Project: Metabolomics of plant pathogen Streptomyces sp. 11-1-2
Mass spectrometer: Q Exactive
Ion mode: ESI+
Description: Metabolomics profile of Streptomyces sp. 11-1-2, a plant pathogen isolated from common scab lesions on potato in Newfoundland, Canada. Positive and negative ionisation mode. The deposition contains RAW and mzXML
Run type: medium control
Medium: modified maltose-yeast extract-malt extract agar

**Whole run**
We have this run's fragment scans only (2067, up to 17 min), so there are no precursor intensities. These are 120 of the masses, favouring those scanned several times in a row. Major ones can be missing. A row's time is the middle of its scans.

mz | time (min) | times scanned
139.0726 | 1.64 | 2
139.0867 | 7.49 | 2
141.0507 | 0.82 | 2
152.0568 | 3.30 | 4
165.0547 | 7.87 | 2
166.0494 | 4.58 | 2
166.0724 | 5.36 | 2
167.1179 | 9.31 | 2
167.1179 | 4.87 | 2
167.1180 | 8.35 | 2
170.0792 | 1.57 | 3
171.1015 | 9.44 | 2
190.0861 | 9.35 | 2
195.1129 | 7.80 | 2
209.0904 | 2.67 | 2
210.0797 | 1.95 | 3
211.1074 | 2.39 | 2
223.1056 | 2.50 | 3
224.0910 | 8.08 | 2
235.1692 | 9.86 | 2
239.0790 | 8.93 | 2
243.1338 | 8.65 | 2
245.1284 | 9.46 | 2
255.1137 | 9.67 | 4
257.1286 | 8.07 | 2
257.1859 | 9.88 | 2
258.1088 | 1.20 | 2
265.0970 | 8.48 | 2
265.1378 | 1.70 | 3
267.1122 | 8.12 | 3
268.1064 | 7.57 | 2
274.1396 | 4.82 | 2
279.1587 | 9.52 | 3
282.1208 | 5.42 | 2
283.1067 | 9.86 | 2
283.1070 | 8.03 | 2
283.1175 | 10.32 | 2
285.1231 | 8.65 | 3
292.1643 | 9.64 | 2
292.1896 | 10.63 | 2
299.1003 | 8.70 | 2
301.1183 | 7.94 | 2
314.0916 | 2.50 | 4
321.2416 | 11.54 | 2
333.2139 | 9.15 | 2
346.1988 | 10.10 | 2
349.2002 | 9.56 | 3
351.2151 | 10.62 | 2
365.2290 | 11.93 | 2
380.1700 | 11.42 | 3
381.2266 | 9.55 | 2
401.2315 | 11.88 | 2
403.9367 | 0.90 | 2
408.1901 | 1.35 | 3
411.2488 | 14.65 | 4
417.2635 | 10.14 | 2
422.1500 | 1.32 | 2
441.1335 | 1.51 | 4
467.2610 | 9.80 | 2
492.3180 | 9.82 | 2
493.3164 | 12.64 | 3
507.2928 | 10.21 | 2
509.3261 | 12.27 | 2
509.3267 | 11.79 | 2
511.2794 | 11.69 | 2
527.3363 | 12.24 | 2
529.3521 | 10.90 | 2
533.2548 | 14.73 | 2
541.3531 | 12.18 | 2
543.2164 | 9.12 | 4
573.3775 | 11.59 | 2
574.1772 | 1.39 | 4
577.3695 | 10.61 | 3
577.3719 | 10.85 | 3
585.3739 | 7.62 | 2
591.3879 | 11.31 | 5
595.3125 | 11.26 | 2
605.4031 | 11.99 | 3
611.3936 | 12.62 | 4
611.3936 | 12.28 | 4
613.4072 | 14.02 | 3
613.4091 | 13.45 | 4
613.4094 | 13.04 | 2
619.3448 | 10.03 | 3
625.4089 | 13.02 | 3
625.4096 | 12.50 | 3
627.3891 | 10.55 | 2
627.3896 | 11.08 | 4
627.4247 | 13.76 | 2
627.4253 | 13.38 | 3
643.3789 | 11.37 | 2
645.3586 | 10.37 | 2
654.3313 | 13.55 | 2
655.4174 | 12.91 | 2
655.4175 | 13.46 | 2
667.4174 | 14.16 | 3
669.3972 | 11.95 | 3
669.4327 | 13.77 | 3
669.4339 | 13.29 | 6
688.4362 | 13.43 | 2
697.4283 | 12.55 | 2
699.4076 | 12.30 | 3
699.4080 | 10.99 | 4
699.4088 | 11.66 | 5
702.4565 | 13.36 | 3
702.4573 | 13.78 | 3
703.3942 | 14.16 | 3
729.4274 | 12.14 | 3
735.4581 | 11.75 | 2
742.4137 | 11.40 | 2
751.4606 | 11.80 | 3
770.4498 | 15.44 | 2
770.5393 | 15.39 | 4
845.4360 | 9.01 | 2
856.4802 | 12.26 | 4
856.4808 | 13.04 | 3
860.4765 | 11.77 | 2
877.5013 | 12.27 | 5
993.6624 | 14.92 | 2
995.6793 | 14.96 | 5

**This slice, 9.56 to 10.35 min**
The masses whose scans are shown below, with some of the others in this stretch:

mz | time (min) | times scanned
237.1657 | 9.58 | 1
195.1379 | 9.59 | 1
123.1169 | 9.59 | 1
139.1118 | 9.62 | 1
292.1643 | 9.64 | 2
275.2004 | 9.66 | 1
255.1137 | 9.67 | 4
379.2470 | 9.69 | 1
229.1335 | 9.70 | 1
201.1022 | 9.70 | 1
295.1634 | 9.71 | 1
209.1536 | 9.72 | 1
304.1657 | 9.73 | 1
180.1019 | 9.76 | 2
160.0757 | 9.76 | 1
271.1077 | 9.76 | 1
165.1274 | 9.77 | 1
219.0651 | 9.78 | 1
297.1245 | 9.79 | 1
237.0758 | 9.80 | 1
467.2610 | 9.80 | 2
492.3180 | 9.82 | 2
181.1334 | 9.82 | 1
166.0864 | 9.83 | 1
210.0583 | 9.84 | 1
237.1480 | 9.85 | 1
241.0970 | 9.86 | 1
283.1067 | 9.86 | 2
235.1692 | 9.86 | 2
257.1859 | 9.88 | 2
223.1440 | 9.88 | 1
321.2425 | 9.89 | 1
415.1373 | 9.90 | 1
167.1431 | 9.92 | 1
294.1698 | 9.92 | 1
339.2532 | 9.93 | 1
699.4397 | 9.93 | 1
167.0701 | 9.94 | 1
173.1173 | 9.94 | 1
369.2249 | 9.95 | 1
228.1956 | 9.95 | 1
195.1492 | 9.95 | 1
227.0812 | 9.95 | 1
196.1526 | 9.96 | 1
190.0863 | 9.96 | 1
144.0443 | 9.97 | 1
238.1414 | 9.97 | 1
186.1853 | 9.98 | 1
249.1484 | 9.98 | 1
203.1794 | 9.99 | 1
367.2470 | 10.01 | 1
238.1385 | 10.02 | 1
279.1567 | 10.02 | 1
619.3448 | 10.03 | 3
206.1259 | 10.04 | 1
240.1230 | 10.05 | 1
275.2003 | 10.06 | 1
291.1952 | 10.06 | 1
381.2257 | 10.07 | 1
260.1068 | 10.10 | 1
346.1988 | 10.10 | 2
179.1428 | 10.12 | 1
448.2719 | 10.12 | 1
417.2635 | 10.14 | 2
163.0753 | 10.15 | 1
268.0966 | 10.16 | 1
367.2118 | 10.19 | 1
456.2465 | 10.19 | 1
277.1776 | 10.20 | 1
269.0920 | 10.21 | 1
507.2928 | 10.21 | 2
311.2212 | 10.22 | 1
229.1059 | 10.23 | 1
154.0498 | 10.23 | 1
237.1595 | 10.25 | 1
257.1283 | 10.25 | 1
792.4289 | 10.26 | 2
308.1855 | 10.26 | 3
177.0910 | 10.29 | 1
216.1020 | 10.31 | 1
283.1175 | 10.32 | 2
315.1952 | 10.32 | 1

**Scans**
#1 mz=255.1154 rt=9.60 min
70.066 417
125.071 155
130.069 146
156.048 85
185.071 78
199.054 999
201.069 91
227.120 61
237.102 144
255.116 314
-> The ion is C12H19N2O2S+.
Peak formulas, by exact mass:
  70.066 = C4H8N+
  125.071 = C6H9N2O+
  130.069 = C6H12NS+
  156.048 = C7H10NOS+ (C5H9NO lost)
  199.054 = C8H11N2O2S+ (C4H8 lost)
  201.069 = C8H13N2O2S+ (C4H6 lost)
  255.116 = C12H19N2O2S+ (precursor)

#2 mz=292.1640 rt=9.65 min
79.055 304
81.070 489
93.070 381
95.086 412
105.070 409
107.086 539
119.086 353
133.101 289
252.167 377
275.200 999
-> By mass alone: 133.101 C10H13+, 119.086 C9H11+, 107.086 C8H11+, 105.070 C8H9+, 95.086 C7H11+, 93.070 C7H9+, 81.070 C6H9+, 79.055 C6H7+.

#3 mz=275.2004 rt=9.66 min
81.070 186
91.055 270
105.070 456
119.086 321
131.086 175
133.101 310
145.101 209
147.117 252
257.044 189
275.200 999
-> The ion is C18H27O2+. Class: Fatty Acyls.
Peak formulas, by exact mass:
  81.070 = C6H9+
  91.055 = C7H7+
  105.070 = C8H9+
  119.086 = C9H11+
  131.086 = C10H11+
  133.101 = C10H13+
  145.101 = C11H13+
  147.117 = C11H15+
  275.200 = C18H27O2+ (precursor)

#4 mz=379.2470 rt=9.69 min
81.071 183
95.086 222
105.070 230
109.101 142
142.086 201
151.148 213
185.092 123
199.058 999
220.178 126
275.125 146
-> By mass alone: 151.148 C11H19+, 142.086 C7H12NO2+, 109.101 C8H13+, 105.070 C8H9+, 95.086 C7H11+, 81.071 C6H9+.

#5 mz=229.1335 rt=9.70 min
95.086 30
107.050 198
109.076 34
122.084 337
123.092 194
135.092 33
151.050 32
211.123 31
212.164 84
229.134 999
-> Likely formula C14H16N2O ([M+H]+, ion C14H17N2O+).
Peak formulas, by exact mass:
  95.086 = C7H11+
  107.050 = C7H7O+
  109.076 = C6H9N2+
  122.084 = C7H10N2+•
  123.092 = C7H11N2+
  135.092 = C8H11N2+ (C6H6O lost)
  211.123 = C14H15N2+ (H2O lost)
  229.134 = C14H17N2O+ (precursor)

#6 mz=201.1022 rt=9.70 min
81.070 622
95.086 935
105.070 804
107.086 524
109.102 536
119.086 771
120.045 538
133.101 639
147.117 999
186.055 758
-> The ion is C12H13N2O+. This ion alone may not settle the call.
Peak formulas, by exact mass:
  81.070 = C6H9+
  105.070 = C8H9+ (C4H4N2O lost)
  107.086 = C8H11+ (C4H2N2O lost)
  119.086 = C9H11+ (C3H2N2O lost)
  120.045 = C7H6NO+ (C5H7N lost)
  133.101 = C10H13+ (C2N2O lost)

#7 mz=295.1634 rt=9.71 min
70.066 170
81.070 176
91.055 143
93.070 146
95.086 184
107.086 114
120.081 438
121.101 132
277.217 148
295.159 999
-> By mass alone: 121.101 C9H13+, 107.086 C8H11+, 95.086 C7H11+, 93.070 C7H9+, 91.055 C7H7+, 81.070 C6H9+, 70.066 C4H8N+. Possible markers: 91.055 (benzyl or tropylium), 70.066 (proline immonium).

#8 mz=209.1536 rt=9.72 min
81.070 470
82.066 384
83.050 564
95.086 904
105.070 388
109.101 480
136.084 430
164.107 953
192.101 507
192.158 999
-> By mass alone: 109.101 C8H13+, 105.070 C8H9+, 95.086 C7H11+, 83.050 C5H7O+, 81.070 C6H9+.

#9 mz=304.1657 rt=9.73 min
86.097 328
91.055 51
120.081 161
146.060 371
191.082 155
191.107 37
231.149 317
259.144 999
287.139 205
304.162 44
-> Likely formula C16H21N3O3 ([M+H]+, ion C16H22N3O3+). Class: Carboxylic acids and derivatives.
Peak formulas, by exact mass:
  86.097 = C5H12N+
  91.055 = C7H7+
  120.081 = C8H10N+
  146.060 = C9H8NO+
  191.082 = C10H11N2O2+
  231.149 = C14H19N2O+ (C2H3NO2 lost)
  259.144 = C15H19N2O2+ (CH3NO lost)
  287.139 = C16H19N2O3+ (NH3 lost)

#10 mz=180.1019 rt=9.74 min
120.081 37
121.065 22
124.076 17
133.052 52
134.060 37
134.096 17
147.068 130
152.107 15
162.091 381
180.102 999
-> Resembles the [M+H]+ spectrum of a known compound (CCCNc1ccc(OC)cc1, m/z 166.1226); the precursor differs by +O -H2. Likely C10H13NO2, observed as [M+H]+. The scaffold is a hypothesis.
Peak formulas, by exact mass:
  120.081 = C8H10N+ (C2H4O2 lost)
  121.065 = C8H9O+ (C2H5NO lost)
  124.076 = C7H10NO+ (C3H4O lost)
  134.060 = C8H8NO+ (C2H6O lost)
  147.068 = C9H9NO+•
  162.091 = C10H12NO+ (H2O lost)
  180.102 = C10H14NO2+ (precursor)

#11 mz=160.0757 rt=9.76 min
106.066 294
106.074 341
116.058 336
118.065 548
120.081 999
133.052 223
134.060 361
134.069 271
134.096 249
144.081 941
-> The ion is C10H10NO+.
Peak formulas, by exact mass:
  106.066 = C7H8N+ (C3H2O lost)
  118.065 = C8H8N+ (C2H2O lost)
  133.052 = C8H7NO+•
  134.060 = C8H8NO+ (C2H2 lost)

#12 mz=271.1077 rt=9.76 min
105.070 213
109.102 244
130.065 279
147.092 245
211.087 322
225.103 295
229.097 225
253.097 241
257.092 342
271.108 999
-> The ion is C15H15N2O3+.
Peak formulas, by exact mass:
  105.070 = C8H9+
  130.065 = C9H8N+
  147.092 = C9H11N2+
  211.087 = C13H11N2O+ (C2H4O2 lost)
  225.103 = C14H13N2O+ (CH2O2 lost)
  229.097 = C13H13N2O2+ (C2H2O lost)
  253.097 = C15H13N2O2+ (H2O lost)
  257.092 = C14H13N2O3+ (CH2 lost)
  271.108 = C15H15N2O3+ (precursor)

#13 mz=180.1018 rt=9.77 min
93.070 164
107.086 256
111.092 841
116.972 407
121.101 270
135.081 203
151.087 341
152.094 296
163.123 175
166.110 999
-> Ion formula probably C10H14NO2+. Much of the strong signal is not assigned to this ion.

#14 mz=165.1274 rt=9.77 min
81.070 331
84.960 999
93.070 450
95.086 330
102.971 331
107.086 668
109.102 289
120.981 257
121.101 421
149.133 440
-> The ion is C11H17O+.
Peak formulas, by exact mass:
  81.070 = C6H9+ (C5H8O lost)
  93.070 = C7H9+ (C4H8O lost)
  95.086 = C7H11+ (C4H6O lost)
  107.086 = C8H11+ (C3H6O lost)
  109.102 = C8H13+ (C3H4O lost)
  121.101 = C9H13+ (C2H4O lost)

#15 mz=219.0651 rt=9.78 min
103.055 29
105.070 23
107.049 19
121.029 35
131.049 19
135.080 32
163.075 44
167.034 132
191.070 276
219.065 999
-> The ion is C12H11O4+.
Peak formulas, by exact mass:
  103.055 = C8H7+
  105.070 = C8H9+
  107.049 = C7H7O+
  121.029 = C7H5O2+ (C5H6O2 lost)
  131.049 = C9H7O+ (C3H4O3 lost)
  135.080 = C9H11O+ (C3O3 lost)
  163.075 = C10H11O2+ (C2O2 lost)
  167.034 = C8H7O4+ (C4H4 lost)
  191.070 = C11H11O3+ (CO lost)
  219.065 = C12H11O4+ (precursor)

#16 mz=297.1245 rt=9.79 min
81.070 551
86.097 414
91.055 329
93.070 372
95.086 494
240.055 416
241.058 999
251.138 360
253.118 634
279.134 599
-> By mass alone: 95.086 C7H11+, 93.070 C7H9+, 91.055 C7H7+, 86.097 C5H12N+, 81.070 C6H9+. Possible markers: 91.055 (benzyl or tropylium), 86.097 (leucine or isoleucine immonium).

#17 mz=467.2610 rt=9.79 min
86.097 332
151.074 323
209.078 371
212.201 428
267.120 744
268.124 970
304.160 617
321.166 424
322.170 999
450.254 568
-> By mass alone: 86.097 C5H12N+. Possible markers: 86.097 (leucine or isoleucine immonium).

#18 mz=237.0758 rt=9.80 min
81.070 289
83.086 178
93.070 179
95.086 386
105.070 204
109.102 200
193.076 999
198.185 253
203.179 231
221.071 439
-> The ion is C12H13O5+. This ion alone may not settle the call. Much of the strong signal is not assigned to this ion.

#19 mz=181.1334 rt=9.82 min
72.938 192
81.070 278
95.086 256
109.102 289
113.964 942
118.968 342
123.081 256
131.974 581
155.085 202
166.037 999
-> Ion formula probably C10H17N2O+. This spectrum alone may not be enough to confirm it. Much of the strong signal is not assigned to this ion.

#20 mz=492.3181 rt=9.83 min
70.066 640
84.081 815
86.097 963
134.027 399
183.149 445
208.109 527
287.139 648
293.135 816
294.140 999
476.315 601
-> By mass alone: 86.097 C5H12N+, 84.081 C5H10N+. Possible markers: 86.097 (leucine or isoleucine immonium), 84.081 (lysine or pipecolate immonium).

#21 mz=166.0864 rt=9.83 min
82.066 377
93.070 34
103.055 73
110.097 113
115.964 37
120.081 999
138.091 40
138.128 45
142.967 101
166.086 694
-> The ion is C9H12NO2+.
Peak formulas, by exact mass:
  82.066 = C5H8N+ (C4H4O2 lost)
  103.055 = C8H7+ (CH5NO2 lost)
  110.097 = C7H12N+ (C2O2 lost)
  120.081 = C8H10N+ (CH2O2 lost)
  166.086 = C9H12NO2+ (precursor)

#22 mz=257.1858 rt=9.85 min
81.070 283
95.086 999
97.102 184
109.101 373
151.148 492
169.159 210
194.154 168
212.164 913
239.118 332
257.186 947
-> Likely formula C13H24N2O3 ([M+H]+, ion C13H25N2O3+). Class: Carboxylic acids and derivatives.
Peak formulas, by exact mass:
  81.070 = C6H9+
  95.086 = C7H11+
  97.102 = C7H13+
  109.101 = C8H13+
  151.148 = C11H19+
  169.159 = C11H21O+ (C2H4N2O2 lost)
  194.154 = C12H20NO+ (CH5NO2 lost)
  212.164 = C12H22NO2+ (CH3NO lost)
  257.186 = C13H25N2O3+ (precursor)

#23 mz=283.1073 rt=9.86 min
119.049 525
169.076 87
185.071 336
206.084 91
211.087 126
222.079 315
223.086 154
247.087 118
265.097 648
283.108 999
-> Likely formula C16H14N2O3 ([M+H]+, ion C16H15N2O3+). Class: Harmala alkaloids.
Peak formulas, by exact mass:
  119.049 = C8H7O+
  169.076 = C11H9N2+
  185.071 = C11H9N2O+ (C5H6O2 lost)
  206.084 = C14H10N2+•
  211.087 = C13H11N2O+ (C3H4O2 lost)
  222.079 = C14H10N2O+•
  223.086 = C14H11N2O+ (C2H4O2 lost)
  247.087 = C16H11N2O+ (2 H2O lost)
  265.097 = C16H13N2O2+ (H2O lost)
  283.108 = C16H15N2O3+ (precursor)
Structure candidates, most likely first:
  3,4,5-trihydroxy-1-(9H-pyrido[3,4-b]indol-1-yl)pentan-1-one, O=C(CC(O)C(O)CO)c1nccc2c1[nH]c1ccccc12 as [M+H-H2O]+, p=0.05
  O=C(CO)CCC(=O)c1nccc2c1[nH]c1ccccc12 as [M+H]+ (in silico), p=0.04
  OC12COC(Cc3nccc4c3[nH]c3ccccc34)C1O2 as [M+H]+, p=0.04
  something else, p=0.87

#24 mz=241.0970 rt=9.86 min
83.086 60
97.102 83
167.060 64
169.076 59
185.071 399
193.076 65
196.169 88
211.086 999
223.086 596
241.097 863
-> Likely formula C14H12N2O2 ([M+H]+, ion C14H13N2O2+).
Peak formulas, by exact mass:
  167.060 = C11H7N2+ (C3H6O2 lost)
  169.076 = C11H9N2+ (C3H4O2 lost)
  185.071 = C11H9N2O+ (C3H4O lost)
  193.076 = C13H9N2+ (CH4O2 lost)
  211.086 = C13H11N2O+ (CH2O lost)
  223.086 = C14H11N2O+ (H2O lost)
  241.097 = C14H13N2O2+ (precursor)
Structure candidates for C14H12N2O2 [M+H]+, most likely first:
  3-hydroxy-1-(9H-pyrido[3,4-b]indol-1-yl)propan-1-one, O=C(CCO)c1nccc2c1[nH]c1ccccc12 (in silico), p=0.21
  something else, p=0.79

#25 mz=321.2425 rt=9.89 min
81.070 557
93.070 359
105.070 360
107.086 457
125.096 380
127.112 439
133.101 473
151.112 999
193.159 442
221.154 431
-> Ion C20H33O3+; neutral C20H32O3, RDBE 5; structure open.
Peak formulas, by exact mass:
  81.070 = C6H9+
  93.070 = C7H9+
  105.070 = C8H9+
  107.086 = C8H11+
  125.096 = C8H13O+
  127.112 = C8H15O+
  133.101 = C10H13+
  151.112 = C10H15O+
  193.159 = C13H21O+
  221.154 = C14H21O2+

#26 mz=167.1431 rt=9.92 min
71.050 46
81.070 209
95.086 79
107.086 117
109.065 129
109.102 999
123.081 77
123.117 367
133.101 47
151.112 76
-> The ion is C11H19O+.
Peak formulas, by exact mass:
  71.050 = C4H7O+ (C7H12 lost)
  81.070 = C6H9+ (C5H10O lost)
  95.086 = C7H11+ (C4H8O lost)
  107.086 = C8H11+ (C3H8O lost)
  109.065 = C7H9O+ (C4H10 lost)
  109.102 = C8H13+ (C3H6O lost)
  123.081 = C8H11O+ (C3H8 lost)
  123.117 = C9H15+ (C2H4O lost)
  133.101 = C10H13+
  151.112 = C10H15O+ (CH4 lost)

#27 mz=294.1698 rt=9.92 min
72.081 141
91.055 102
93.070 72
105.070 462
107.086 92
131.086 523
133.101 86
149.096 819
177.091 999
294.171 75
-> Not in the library, but it fragments like C-7-methyl substituted CFA-Ile (CCC(C)C(NC(=O)C1=CC(C)CC2C(=O)CCC12)C(=O)O) offset by -14.0157 = -CH2. That gives C16H23NO4 ([M+H]+). Reads as one CH2 fewer (demethylated form or lower homolog).
Peak formulas, by exact mass:
  72.081 = C4H10N+
  91.055 = C7H7+
  93.070 = C7H9+
  105.070 = C8H9+
  107.086 = C8H11+
  131.086 = C10H11+
  133.101 = C10H13+
  149.096 = C10H13O+
  177.091 = C11H13O2+
  294.171 = C16H24NO4+ (precursor)

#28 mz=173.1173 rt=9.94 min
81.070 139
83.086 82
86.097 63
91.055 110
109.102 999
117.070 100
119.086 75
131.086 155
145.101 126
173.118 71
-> The ion is C9H17O3+.
Peak formulas, by exact mass:
  81.070 = C6H9+ (C3H8O3 lost)
  83.086 = C6H11+ (C3H6O3 lost)
  91.055 = C7H7+
  109.102 = C8H13+ (CH2O2 + H2O lost)
  119.086 = C9H11+ (3 H2O lost)
  173.118 = C9H17O3+ (precursor)

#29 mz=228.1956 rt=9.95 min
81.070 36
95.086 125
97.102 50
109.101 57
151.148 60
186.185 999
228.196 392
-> Likely formula C13H25NO2 ([M+H]+, ion C13H26NO2+).
Peak formulas, by exact mass:
  95.086 = C7H11+
  97.102 = C7H13+
  109.101 = C8H13+
  151.148 = C11H19+ (C2H7NO2 lost)
  186.185 = C11H24NO+ (C2H2O lost)
  228.196 = C13H26NO2+ (precursor)
Structure candidates for C13H25NO2 [M+H]+, most likely first:
  N-(9-methyl-8-oxodecyl)acetamide, CC(=O)NCCCCCCCC(=O)C(C)C, p=0.14
  N-(10-oxoundecyl)acetamide, CC(=O)CCCCCCCCCNC(C)=O, p=0.13
  CCCC(O)CC1CCCC(CC(C)=O)N1, p=0.12
  N-(8-oxoundecyl)acetamide, CCCC(=O)CCCCCCCNC(C)=O, p=0.04
  something else, p=0.57

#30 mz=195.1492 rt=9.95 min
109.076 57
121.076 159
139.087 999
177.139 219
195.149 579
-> The ion is C11H19N2O+. Class: Diazines.
Peak formulas, by exact mass:
  109.076 = C6H9N2+ (C5H10O lost)
  121.076 = C7H9N2+ (C4H10O lost)
  139.087 = C7H11N2O+ (C4H8 lost)
  177.139 = C11H17N2+ (H2O lost)
  195.149 = C11H19N2O+ (precursor)

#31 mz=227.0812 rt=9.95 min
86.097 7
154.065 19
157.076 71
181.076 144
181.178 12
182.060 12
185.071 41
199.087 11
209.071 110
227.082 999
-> Likely formula C13H10N2O2 ([M+H]+, ion C13H11N2O2+).
Peak formulas, by exact mass:
  154.065 = C11H8N+ (C2H3NO2 lost)
  157.076 = C10H9N2+ (C3H2O2 lost)
  181.076 = C12H9N2+ (CH2O2 lost)
  182.060 = C12H8NO+ (CH3NO lost)
  185.071 = C11H9N2O+ (C2H2O lost)
  199.087 = C12H11N2O+ (CO lost)
  209.071 = C13H9N2O+ (H2O lost)
  227.082 = C13H11N2O2+ (precursor)
Structure candidates for C13H10N2O2 [M+H]+, most likely first:
  Sphecoline G, CC(=O)c1nc(O)cc2c1[nH]c1ccccc12, p=0.07
  9-aminoacridine-1,3-diol, Nc1c2ccccc2nc2cc(O)cc(O)c12, p=0.05
  something else, p=0.88

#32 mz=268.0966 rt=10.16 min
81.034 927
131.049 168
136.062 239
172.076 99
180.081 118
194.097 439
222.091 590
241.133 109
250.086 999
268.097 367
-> The ion is C16H14NO3+.
Peak formulas, by exact mass:
  81.034 = C5H5O+
  131.049 = C9H7O+
  172.076 = C11H10NO+ (C5H4O2 lost)
  180.081 = C13H10N+ (C3H4O3 lost)
  194.097 = C14H12N+ (C2H2O3 lost)
  222.091 = C15H12NO+ (CH2O2 lost)
  250.086 = C16H12NO2+ (H2O lost)
  268.097 = C16H14NO3+ (precursor)

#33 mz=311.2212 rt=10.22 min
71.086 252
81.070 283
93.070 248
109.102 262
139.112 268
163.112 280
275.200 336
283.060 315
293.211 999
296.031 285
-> The ion is C18H31O4+.
Peak formulas, by exact mass:
  71.086 = C5H11+
  81.070 = C6H9+
  93.070 = C7H9+
  109.102 = C8H13+
  139.112 = C9H15O+
  163.112 = C11H15O+
  275.200 = C18H27O2+ (2 H2O lost)
  293.211 = C18H29O3+ (H2O lost)

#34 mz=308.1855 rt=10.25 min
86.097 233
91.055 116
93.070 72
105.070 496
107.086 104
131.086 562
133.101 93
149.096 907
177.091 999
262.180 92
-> C-7-methyl substituted CFA-Ile, C17H25NO4, [M+H]+, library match (level 2). SMILES CCC(C)C(NC(=O)C1=CC(C)CC2C(=O)CCC12)C(=O)O No standard was run, so an isomer is possible.
Peak formulas, by exact mass:
  86.097 = C5H12N+
  91.055 = C7H7+
  93.070 = C7H9+
  105.070 = C8H9+
  107.086 = C8H11+
  131.086 = C10H11+
  133.101 = C10H13+
  149.096 = C10H13O+
  177.091 = C11H13O2+
  262.180 = C16H24NO2+ (CH2O2 lost)

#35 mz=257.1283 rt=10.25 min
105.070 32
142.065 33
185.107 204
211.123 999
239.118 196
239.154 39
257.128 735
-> The ion is C15H17N2O2+.
Peak formulas, by exact mass:
  185.107 = C12H13N2+ (C3H4O2 lost)
  211.123 = C14H15N2+ (CH2O2 lost)
  239.118 = C15H15N2O+ (H2O lost)
  257.128 = C15H17N2O2+ (precursor)

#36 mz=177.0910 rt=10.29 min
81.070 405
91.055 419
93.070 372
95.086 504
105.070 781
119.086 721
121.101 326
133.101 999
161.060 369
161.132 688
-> The ion is C11H13O2+.
Peak formulas, by exact mass:
  81.070 = C6H9+ (C5H4O2 lost)
  91.055 = C7H7+ (C4H6O2 lost)
  93.070 = C7H9+ (C4H4O2 lost)
  95.086 = C7H11+ (C4H2O2 lost)
  105.070 = C8H9+ (C3H4O2 lost)
  119.086 = C9H11+ (C2H2O2 lost)
  121.101 = C9H13+ (C2O2 lost)
  133.101 = C10H13+ (CO2 lost)
  161.060 = C10H9O2+ (CH4 lost)

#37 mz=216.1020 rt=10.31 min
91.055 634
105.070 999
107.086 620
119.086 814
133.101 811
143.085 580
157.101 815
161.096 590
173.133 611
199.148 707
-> Ion formula probably C13H14NO2+. May be an in-source fragment.
Peak formulas, by exact mass:
  91.055 = C7H7+
  105.070 = C8H9+
  107.086 = C8H11+
  119.086 = C9H11+ (C4H3NO2 lost)
  133.101 = C10H13+ (C3HNO2 lost)
  143.085 = C11H11+ (C2H3NO2 lost)
  157.101 = C12H13+ (CHNO2 lost)
  161.096 = C11H13O+ (C2HNO lost)

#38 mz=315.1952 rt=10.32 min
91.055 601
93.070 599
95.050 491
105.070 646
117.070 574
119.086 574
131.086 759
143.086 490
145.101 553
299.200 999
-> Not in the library, but it fragments like 4-Androsten-11beta-ol-3,17-dione (CC12CC(O)C3C(CCC4=CC(=O)CCC43C)C1CCC2=O) offset by +12.0000 = +C. That gives C20H26O3 ([M+H]+). Treat the relationship as a lead only.
Peak formulas, by exact mass:
  91.055 = C7H7+
  93.070 = C7H9+
  95.050 = C6H7O+
  105.070 = C8H9+
  117.070 = C9H9+
  119.086 = C9H11+
  131.086 = C10H11+
  143.086 = C11H11+
  145.101 = C11H13+

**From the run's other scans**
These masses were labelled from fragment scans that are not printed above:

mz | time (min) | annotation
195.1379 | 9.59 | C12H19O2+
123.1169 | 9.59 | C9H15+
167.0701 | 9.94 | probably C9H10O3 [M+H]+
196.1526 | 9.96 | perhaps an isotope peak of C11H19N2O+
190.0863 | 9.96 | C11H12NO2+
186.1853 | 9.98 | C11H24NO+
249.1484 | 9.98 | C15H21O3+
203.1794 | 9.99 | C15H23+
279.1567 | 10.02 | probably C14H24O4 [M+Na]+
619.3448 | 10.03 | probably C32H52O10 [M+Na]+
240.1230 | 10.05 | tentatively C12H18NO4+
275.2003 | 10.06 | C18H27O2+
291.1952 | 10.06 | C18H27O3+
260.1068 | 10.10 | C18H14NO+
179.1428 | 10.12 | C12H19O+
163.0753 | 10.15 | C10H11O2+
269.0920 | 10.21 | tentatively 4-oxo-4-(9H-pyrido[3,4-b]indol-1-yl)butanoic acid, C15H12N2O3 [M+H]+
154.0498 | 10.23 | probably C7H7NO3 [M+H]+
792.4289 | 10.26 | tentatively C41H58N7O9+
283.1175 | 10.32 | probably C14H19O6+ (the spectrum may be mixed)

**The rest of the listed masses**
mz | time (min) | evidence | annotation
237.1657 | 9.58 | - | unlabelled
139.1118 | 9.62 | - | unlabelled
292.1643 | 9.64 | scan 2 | unlabelled
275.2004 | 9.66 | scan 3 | C18H27O2+
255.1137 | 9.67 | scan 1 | C12H19N2O2S+
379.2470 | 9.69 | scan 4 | unlabelled
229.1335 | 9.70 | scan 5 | probably C14H16N2O [M+H]+
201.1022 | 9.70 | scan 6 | probably C12H13N2O+
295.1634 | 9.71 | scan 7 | unlabelled
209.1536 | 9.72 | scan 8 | unlabelled
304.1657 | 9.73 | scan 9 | probably C16H21N3O3 [M+H]+
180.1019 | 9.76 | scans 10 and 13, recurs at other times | probably C10H13NO2 [M+H]+ (perhaps background, or a peak's tail)
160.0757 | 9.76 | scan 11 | C10H10NO+
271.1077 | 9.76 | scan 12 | C15H15N2O3+
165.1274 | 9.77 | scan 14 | C11H17O+
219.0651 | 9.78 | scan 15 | C12H11O4+
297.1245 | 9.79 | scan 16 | unlabelled
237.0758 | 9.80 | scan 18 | probably C12H13O5+ (the spectrum may be mixed)
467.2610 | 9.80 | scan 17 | unlabelled
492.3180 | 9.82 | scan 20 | unlabelled
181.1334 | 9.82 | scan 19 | tentatively C10H17N2O+ (the spectrum may be mixed)
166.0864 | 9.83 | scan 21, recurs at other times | C9H12NO2+ (perhaps background, or a peak's tail)
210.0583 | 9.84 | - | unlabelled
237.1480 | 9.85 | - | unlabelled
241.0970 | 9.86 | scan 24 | probably C14H12N2O2 [M+H]+
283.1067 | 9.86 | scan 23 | probably C16H14N2O3 [M+H]+
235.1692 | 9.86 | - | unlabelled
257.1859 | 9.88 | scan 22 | probably C13H24N2O3 [M+H]+
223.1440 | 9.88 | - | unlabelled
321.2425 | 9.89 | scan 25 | C20H33O3+
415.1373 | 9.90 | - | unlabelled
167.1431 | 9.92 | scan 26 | C11H19O+
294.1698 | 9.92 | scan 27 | probably C16H23NO4 [M+H]+
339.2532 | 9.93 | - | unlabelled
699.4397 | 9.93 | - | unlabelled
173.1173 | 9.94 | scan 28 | C9H17O3+
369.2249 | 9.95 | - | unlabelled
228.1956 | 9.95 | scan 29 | probably C13H25NO2 [M+H]+
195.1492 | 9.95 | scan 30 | C11H19N2O+
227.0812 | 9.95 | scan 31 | probably C13H10N2O2 [M+H]+
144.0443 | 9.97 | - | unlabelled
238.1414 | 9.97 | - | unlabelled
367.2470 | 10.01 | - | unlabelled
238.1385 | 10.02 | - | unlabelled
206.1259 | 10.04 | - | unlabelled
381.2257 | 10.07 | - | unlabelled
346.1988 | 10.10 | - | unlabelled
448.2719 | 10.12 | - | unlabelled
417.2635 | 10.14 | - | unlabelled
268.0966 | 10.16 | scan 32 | C16H14NO3+
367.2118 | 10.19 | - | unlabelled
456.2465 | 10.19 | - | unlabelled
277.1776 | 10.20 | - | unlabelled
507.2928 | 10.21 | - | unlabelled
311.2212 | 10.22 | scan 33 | C18H31O4+
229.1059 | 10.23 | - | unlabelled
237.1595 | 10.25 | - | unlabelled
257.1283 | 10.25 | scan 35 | C15H17N2O2+
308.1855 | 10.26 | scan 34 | putatively C-7-methyl substituted CFA-Ile or an isomer, C17H25NO4 [M+H]+
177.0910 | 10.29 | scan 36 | C11H13O2+
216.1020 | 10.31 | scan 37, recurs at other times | tentatively C13H14NO2+ (perhaps background, or a peak's tail)
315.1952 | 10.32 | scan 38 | probably C20H26O3 [M+H]+